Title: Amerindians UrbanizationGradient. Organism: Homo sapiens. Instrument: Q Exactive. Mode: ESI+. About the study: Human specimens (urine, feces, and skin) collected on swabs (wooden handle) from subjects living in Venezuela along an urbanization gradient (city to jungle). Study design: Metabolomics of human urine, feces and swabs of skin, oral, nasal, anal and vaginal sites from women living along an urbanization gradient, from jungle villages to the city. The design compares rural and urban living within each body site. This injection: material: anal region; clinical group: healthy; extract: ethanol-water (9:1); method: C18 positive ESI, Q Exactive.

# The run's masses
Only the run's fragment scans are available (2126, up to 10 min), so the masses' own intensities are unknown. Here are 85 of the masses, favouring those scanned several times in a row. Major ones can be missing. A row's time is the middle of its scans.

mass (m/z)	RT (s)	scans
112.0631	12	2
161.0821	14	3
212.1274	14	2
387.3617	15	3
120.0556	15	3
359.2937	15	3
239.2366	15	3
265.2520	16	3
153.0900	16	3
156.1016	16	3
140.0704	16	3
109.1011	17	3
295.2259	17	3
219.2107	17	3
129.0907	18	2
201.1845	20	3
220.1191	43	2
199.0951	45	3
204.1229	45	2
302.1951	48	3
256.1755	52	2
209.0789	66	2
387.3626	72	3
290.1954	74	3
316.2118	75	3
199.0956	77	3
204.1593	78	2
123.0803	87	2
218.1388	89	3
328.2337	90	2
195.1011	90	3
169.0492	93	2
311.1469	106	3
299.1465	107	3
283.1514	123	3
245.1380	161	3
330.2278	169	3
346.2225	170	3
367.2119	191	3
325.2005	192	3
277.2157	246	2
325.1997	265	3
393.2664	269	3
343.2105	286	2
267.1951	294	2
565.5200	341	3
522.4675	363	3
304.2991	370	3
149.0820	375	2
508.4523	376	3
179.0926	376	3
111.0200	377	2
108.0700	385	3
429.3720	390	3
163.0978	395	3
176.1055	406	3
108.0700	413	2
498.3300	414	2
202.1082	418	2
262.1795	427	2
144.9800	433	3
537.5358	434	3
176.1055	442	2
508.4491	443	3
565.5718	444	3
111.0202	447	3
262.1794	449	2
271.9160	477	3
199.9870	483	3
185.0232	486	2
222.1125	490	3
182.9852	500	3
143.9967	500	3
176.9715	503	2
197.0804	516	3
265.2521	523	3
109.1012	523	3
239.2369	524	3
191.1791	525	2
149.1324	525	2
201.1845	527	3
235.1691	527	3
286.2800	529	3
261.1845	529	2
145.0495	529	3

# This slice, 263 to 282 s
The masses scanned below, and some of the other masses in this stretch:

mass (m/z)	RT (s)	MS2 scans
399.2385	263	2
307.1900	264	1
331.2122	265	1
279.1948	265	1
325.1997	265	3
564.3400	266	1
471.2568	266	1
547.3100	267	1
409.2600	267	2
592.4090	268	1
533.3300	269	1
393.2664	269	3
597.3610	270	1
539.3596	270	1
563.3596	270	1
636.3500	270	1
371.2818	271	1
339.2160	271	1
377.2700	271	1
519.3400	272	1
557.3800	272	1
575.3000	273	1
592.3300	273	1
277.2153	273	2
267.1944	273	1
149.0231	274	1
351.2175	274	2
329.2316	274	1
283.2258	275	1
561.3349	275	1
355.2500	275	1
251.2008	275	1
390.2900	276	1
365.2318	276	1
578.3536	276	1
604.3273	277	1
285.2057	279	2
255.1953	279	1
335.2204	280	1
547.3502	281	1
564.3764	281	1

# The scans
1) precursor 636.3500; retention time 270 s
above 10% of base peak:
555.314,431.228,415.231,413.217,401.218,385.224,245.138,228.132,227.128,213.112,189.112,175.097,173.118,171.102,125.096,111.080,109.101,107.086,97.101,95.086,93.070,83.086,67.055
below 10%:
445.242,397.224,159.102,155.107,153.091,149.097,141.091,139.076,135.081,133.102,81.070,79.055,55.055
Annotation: Ranked ion formulas (unconfirmed): C30H55NO11P+ 0.11. By mass alone: 171.102 C9H15O3+, 149.097 C10H13O+, 141.091 C8H13O2+, 109.101 C8H13+, 107.086 C8H11+, 97.101 C7H13+, 95.086 C7H11+, 93.070 C7H9+, 83.086 C6H11+, 81.070 C6H9+, 79.055 C6H7+, 67.055 C5H7+.

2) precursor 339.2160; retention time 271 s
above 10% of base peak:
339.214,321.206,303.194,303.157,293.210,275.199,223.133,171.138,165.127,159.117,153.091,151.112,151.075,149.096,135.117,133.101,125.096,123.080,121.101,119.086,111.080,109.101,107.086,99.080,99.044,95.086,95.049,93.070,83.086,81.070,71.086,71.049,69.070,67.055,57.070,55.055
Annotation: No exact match. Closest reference: FA 18:3;O ([M+H]+ 295.2268), shifted by +43.9898 (+CO2). So [M+H]+ of C19H30O5. Treat the relationship as a lead only.
Annotated peaks:
339.214 = C19H31O5+ precursor
321.206 = C19H29O4+ loss of H2O
223.133 = C13H19O3+
165.127 = C11H17O+
159.117 = C12H15+
153.091 = C9H13O2+
151.112 = C10H15O+
151.075 = C9H11O2+
135.117 = C10H15+
119.086 = C9H11+
109.101 = C8H13+
107.086 = C8H11+
99.080 = C6H11O+
99.044 = C5H7O2+
95.086 = C7H11+
95.049 = C6H7O+
93.070 = C7H9+
83.086 = C6H11+
81.070 = C6H9+
71.086 = C5H11+
71.049 = C4H7O+
69.070 = C5H9+
67.055 = C5H7+
57.070 = C4H9+
55.055 = C4H7+

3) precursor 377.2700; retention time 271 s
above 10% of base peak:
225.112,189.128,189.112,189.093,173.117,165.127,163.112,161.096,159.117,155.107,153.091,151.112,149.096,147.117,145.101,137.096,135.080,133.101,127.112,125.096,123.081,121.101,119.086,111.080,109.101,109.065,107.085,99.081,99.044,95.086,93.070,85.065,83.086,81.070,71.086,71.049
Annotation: Ion formula C23H37O4+; adduct and structure open. A better scan would help confirm this.
Annotated peaks:
225.112 = C12H17O4+
189.128 = C13H17O+
189.112 = C9H17O4+
173.117 = C9H17O3+
165.127 = C11H17O+
163.112 = C11H15O+
161.096 = C11H13O+
159.117 = C12H15+
155.107 = C9H15O2+
153.091 = C9H13O2+
151.112 = C10H15O+
149.096 = C10H13O+
147.117 = C11H15+
145.101 = C11H13+
137.096 = C9H13O+
127.112 = C8H15O+
119.086 = C9H11+
111.080 = C7H11O+
109.101 = C8H13+
109.065 = C7H9O+
107.085 = C8H11+
99.081 = C6H11O+
99.044 = C5H7O2+
95.086 = C7H11+
93.070 = C7H9+
85.065 = C5H9O+
83.086 = C6H11+
81.070 = C6H9+
71.086 = C5H11+
71.049 = C4H7O+

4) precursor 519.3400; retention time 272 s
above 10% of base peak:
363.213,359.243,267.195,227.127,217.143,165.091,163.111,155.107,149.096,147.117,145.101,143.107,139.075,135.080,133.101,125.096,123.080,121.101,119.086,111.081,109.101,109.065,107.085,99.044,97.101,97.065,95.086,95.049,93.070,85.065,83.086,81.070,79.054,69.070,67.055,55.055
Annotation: By mass alone: 147.117 C11H15+, 145.101 C11H13+, 119.086 C9H11+, 109.101 C8H13+, 107.085 C8H11+, 97.101 C7H13+, 95.086 C7H11+, 93.070 C7H9+, 83.086 C6H11+, 81.070 C6H9+, 79.054 C6H7+, 69.070 C5H9+, 67.055 C5H7+, 55.055 C4H7+.

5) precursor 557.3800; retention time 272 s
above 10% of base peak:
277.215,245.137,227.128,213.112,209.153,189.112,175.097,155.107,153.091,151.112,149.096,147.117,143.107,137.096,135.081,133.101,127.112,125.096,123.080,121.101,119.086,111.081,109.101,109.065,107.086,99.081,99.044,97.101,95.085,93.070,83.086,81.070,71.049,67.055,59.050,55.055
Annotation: Ranked ion formulas (unconfirmed): C29H53N2O8+ 0.16; C34H53O6+ 0.10; C27H58O9P+ 0.09. By mass alone: 147.117 C11H15+, 119.086 C9H11+, 109.101 C8H13+, 107.086 C8H11+, 97.101 C7H13+, 95.085 C7H11+, 93.070 C7H9+, 83.086 C6H11+, 81.070 C6H9+, 67.055 C5H7+, 59.050 C3H7O+, 55.055 C4H7+.

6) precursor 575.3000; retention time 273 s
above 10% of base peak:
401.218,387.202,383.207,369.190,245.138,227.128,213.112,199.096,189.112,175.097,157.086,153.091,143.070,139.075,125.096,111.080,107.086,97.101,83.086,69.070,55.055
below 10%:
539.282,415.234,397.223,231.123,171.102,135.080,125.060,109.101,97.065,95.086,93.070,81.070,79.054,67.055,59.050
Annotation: By mass alone: 109.101 C8H13+, 107.086 C8H11+, 97.101 C7H13+, 95.086 C7H11+, 93.070 C7H9+, 83.086 C6H11+, 81.070 C6H9+, 79.054 C6H7+, 69.070 C5H9+, 67.055 C5H7+, 59.050 C3H7O+, 55.055 C4H7+.

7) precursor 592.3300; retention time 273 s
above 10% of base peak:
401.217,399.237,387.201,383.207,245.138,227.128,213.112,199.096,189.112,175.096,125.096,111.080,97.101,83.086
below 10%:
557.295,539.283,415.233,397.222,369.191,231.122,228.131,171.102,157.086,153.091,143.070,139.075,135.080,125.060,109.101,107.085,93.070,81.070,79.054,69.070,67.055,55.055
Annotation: Ion formula probably C28H50NO12+.
Annotated peaks:
557.295 = C28H45O11+ loss of H2O + NH3
539.283 = C28H43O10+ loss of 2 H2O + NH3
415.233 = C21H35O8+
401.217 = C20H33O8+
399.237 = C21H35O7+
397.222 = C21H33O7+
387.201 = C19H31O8+
383.207 = C20H31O7+
369.191 = C19H29O7+
245.138 = C12H21O5+
227.128 = C12H19O4+
213.112 = C11H17O4+
199.096 = C10H15O4+
189.112 = C9H17O4+
175.096 = C8H15O4+
171.102 = C9H15O3+
157.086 = C8H13O3+
153.091 = C9H13O2+
143.070 = C7H11O3+
139.075 = C8H11O2+
111.080 = C7H11O+
109.101 = C8H13+
107.085 = C8H11+
97.101 = C7H13+
93.070 = C7H9+
83.086 = C6H11+
81.070 = C6H9+
79.054 = C6H7+
69.070 = C5H9+
67.055 = C5H7+
55.055 = C4H7+

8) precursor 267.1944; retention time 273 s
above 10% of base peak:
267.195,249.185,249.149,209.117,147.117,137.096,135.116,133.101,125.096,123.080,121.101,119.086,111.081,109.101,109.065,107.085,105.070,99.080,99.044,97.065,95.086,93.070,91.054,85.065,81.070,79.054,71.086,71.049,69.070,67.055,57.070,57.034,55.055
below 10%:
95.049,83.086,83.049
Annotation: Ion formula C16H27O3+; adduct and structure open.
Annotated peaks:
267.195 = C16H27O3+ precursor
249.185 = C16H25O2+ loss of H2O
209.117 = C12H17O3+ loss of C4H10
147.117 = C11H15+
137.096 = C9H13O+
135.116 = C10H15+
119.086 = C9H11+
111.081 = C7H11O+
109.101 = C8H13+
109.065 = C7H9O+
107.085 = C8H11+
105.070 = C8H9+
99.080 = C6H11O+
99.044 = C5H7O2+
97.065 = C6H9O+
95.086 = C7H11+
95.049 = C6H7O+
93.070 = C7H9+
91.054 = C7H7+
85.065 = C5H9O+
83.086 = C6H11+
83.049 = C5H7O+
81.070 = C6H9+
79.054 = C6H7+
71.086 = C5H11+
71.049 = C4H7O+
69.070 = C5H9+
67.055 = C5H7+
57.070 = C4H9+
57.034 = C3H5O+
55.055 = C4H7+

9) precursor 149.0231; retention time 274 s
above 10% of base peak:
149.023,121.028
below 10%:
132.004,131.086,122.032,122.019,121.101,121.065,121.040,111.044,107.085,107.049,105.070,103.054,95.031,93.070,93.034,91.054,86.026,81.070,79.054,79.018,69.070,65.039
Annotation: Ion formula C8H5O3+; adduct and structure open.

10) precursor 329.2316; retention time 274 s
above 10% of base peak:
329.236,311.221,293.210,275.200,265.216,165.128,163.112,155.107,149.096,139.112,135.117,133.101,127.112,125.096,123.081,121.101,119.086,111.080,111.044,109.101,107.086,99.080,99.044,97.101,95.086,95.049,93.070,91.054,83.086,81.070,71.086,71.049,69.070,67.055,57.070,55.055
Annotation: Ion formula C18H33O5+; adduct and structure open.
Annotated peaks:
329.236 = C18H33O5+ precursor
311.221 = C18H31O4+ loss of H2O
293.210 = C18H29O3+ loss of 2 H2O
275.200 = C18H27O2+ loss of 3 H2O
265.216 = C17H29O2+ loss of CH2O2 + H2O
165.128 = C11H17O+
163.112 = C11H15O+
155.107 = C9H15O2+
149.096 = C10H13O+
139.112 = C9H15O+
135.117 = C10H15+
127.112 = C8H15O+
119.086 = C9H11+
111.080 = C7H11O+
111.044 = C6H7O2+
109.101 = C8H13+
107.086 = C8H11+
99.080 = C6H11O+
99.044 = C5H7O2+
97.101 = C7H13+
95.086 = C7H11+
95.049 = C6H7O+
93.070 = C7H9+
91.054 = C7H7+
83.086 = C6H11+
81.070 = C6H9+
71.086 = C5H11+
71.049 = C4H7O+
69.070 = C5H9+
67.055 = C5H7+
57.070 = C4H9+
55.055 = C4H7+

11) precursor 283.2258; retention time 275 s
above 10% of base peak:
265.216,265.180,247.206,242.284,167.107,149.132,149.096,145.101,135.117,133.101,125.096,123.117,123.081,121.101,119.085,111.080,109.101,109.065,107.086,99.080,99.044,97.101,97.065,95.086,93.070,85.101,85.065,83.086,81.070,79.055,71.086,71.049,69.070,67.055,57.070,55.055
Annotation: Ion formula C17H31O3+; adduct and structure open.
Annotated peaks:
265.216 = C17H29O2+ loss of H2O
247.206 = C17H27O+ loss of 2 H2O
167.107 = C10H15O2+
149.132 = C11H17+
149.096 = C10H13O+
145.101 = C11H13+
135.117 = C10H15+
123.117 = C9H15+
119.085 = C9H11+
111.080 = C7H11O+
109.101 = C8H13+
109.065 = C7H9O+
107.086 = C8H11+
99.080 = C6H11O+
99.044 = C5H7O2+
97.101 = C7H13+
97.065 = C6H9O+
95.086 = C7H11+
93.070 = C7H9+
85.101 = C6H13+
85.065 = C5H9O+
83.086 = C6H11+
81.070 = C6H9+
79.055 = C6H7+
71.086 = C5H11+
71.049 = C4H7O+
69.070 = C5H9+
67.055 = C5H7+
57.070 = C4H9+
55.055 = C4H7+

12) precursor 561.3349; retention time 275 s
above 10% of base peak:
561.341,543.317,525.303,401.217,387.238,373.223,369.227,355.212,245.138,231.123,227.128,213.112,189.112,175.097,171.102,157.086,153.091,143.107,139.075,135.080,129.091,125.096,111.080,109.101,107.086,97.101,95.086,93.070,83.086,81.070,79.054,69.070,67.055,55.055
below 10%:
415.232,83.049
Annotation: By mass alone: 109.101 C8H13+, 107.086 C8H11+, 97.101 C7H13+, 95.086 C7H11+, 93.070 C7H9+, 83.086 C6H11+, 81.070 C6H9+, 79.054 C6H7+, 69.070 C5H9+, 67.055 C5H7+, 55.055 C4H7+.

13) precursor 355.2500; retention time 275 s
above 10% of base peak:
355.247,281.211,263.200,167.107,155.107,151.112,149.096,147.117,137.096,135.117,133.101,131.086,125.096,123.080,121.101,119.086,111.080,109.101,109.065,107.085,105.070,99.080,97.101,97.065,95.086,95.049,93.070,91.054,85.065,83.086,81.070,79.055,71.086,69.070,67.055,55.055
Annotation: C20H35O5+; most likely C20H34O5 as [M+H]+. No structure assigned.
Annotated peaks:
355.247 = C20H35O5+ precursor
281.211 = C17H29O3+ loss of C3H6O2
263.200 = C17H27O2+ loss of C3H8O3
167.107 = C10H15O2+
155.107 = C9H15O2+
151.112 = C10H15O+
149.096 = C10H13O+
147.117 = C11H15+
137.096 = C9H13O+
135.117 = C10H15+
131.086 = C10H11+
119.086 = C9H11+
111.080 = C7H11O+
109.101 = C8H13+
109.065 = C7H9O+
107.085 = C8H11+
105.070 = C8H9+
99.080 = C6H11O+
97.101 = C7H13+
97.065 = C6H9O+
95.086 = C7H11+
95.049 = C6H7O+
93.070 = C7H9+
91.054 = C7H7+
85.065 = C5H9O+
83.086 = C6H11+
81.070 = C6H9+
79.055 = C6H7+
71.086 = C5H11+
69.070 = C5H9+
67.055 = C5H7+
55.055 = C4H7+

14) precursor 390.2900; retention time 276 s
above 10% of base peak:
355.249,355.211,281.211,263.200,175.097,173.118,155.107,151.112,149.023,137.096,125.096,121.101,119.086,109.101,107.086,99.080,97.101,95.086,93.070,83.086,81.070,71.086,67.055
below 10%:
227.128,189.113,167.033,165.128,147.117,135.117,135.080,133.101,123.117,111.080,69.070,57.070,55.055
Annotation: By mass alone: 173.118 C9H17O3+, 147.117 C11H15+, 135.117 C10H15+, 123.117 C9H15+, 119.086 C9H11+, 109.101 C8H13+, 107.086 C8H11+, 97.101 C7H13+, 95.086 C7H11+, 93.070 C7H9+, 83.086 C6H11+, 81.070 C6H9+, 71.086 C5H11+, 69.070 C5H9+, 67.055 C5H7+, 57.070 C4H9+, 55.055 C4H7+.

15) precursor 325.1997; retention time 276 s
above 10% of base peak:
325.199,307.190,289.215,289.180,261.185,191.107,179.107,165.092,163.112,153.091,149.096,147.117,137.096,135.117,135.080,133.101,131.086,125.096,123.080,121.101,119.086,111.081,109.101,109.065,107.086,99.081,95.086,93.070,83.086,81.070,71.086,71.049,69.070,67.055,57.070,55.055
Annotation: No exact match. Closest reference: FA 18:3;O2 ([M+H-H2O]+ 293.2111), shifted by +31.9898 (+O2). Ion formula C18H29O5+. The link is tentative.
Annotated peaks:
325.199 = C18H29O5+ precursor
307.190 = C18H27O4+ loss of H2O
191.107 = C12H15O2+
179.107 = C11H15O2+
165.092 = C10H13O2+
163.112 = C11H15O+
153.091 = C9H13O2+
149.096 = C10H13O+
147.117 = C11H15+
137.096 = C9H13O+
135.117 = C10H15+
131.086 = C10H11+
119.086 = C9H11+
111.081 = C7H11O+
109.101 = C8H13+
109.065 = C7H9O+
107.086 = C8H11+
95.086 = C7H11+
93.070 = C7H9+
83.086 = C6H11+
81.070 = C6H9+
71.049 = C4H7O+
69.070 = C5H9+
67.055 = C5H7+
55.055 = C4H7+

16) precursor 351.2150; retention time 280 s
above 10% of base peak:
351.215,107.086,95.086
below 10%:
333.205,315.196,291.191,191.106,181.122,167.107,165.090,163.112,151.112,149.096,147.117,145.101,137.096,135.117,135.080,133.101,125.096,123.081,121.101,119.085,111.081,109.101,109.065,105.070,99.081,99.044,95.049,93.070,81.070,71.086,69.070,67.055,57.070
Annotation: Ion formula C20H31O5+; adduct and structure open. A better scan would help confirm this.
Annotated peaks:
351.215 = C20H31O5+ precursor
333.205 = C20H29O4+ loss of H2O
315.196 = C20H27O3+ loss of 2 H2O
191.106 = C12H15O2+
181.122 = C11H17O2+
167.107 = C10H15O2+
165.090 = C10H13O2+
163.112 = C11H15O+
151.112 = C10H15O+
149.096 = C10H13O+
147.117 = C11H15+
145.101 = C11H13+
137.096 = C9H13O+
135.117 = C10H15+
119.085 = C9H11+
111.081 = C7H11O+
109.101 = C8H13+
109.065 = C7H9O+
107.086 = C8H11+
105.070 = C8H9+
99.081 = C6H11O+
99.044 = C5H7O2+
95.086 = C7H11+
95.049 = C6H7O+
93.070 = C7H9+
81.070 = C6H9+
71.086 = C5H11+
69.070 = C5H9+
67.055 = C5H7+
57.070 = C4H9+

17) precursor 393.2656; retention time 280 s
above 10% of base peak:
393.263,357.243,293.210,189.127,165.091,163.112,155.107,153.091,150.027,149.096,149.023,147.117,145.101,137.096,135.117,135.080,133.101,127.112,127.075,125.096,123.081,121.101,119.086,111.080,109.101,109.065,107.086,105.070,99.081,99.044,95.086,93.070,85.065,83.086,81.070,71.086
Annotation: Ion formula probably C23H37O5+. A better scan would help confirm this.
Annotated peaks:
393.263 = C23H37O5+ precursor
357.243 = C23H33O3+ loss of 2 H2O
293.210 = C18H29O3+
189.127 = C13H17O+
165.091 = C10H13O2+
163.112 = C11H15O+
155.107 = C9H15O2+
153.091 = C9H13O2+
149.096 = C10H13O+
149.023 = C8H5O3+
147.117 = C11H15+
145.101 = C11H13+
137.096 = C9H13O+
135.117 = C10H15+
127.112 = C8H15O+
127.075 = C7H11O2+
119.086 = C9H11+
111.080 = C7H11O+
109.101 = C8H13+
109.065 = C7H9O+
107.086 = C8H11+
105.070 = C8H9+
99.081 = C6H11O+
99.044 = C5H7O2+
95.086 = C7H11+
93.070 = C7H9+
85.065 = C5H9O+
83.086 = C6H11+
81.070 = C6H9+
71.086 = C5H11+

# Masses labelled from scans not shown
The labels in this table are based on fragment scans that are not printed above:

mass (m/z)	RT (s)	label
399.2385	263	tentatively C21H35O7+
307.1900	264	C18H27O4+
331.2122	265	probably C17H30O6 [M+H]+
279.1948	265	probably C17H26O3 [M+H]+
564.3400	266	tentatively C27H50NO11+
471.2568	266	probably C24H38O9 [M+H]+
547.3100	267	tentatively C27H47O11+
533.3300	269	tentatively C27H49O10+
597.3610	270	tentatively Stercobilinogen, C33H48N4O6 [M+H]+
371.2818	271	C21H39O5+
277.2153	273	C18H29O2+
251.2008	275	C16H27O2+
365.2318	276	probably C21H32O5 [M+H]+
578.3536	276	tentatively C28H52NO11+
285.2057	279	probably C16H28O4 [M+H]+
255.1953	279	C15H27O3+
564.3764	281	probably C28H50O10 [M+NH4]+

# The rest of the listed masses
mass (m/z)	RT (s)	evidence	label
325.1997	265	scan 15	C18H29O5+
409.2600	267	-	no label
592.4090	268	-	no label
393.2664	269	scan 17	tentatively C23H37O5+
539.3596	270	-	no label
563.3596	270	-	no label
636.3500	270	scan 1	no label
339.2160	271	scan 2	probably C19H30O5 [M+H]+
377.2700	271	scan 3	probably C23H37O4+
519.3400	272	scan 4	no label
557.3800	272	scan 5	no label
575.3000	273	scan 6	no label
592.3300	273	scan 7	tentatively C28H50NO12+
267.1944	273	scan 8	C16H27O3+
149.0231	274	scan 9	probably C8H5O3+
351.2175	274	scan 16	probably C20H31O5+
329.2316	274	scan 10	C18H33O5+
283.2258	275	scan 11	C17H31O3+
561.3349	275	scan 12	no label
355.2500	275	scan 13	probably C20H34O5 [M+H]+
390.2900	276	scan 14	no label
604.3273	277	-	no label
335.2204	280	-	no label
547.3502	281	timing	probably [M+H]+ of the molecule that gives 564.3764 (C28H50O10)

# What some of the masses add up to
- At 281 s, 2 masses probably come from one molecule, C28H50O10: 564.3764 [M+NH4]+ and 547.3502 [M+H]+.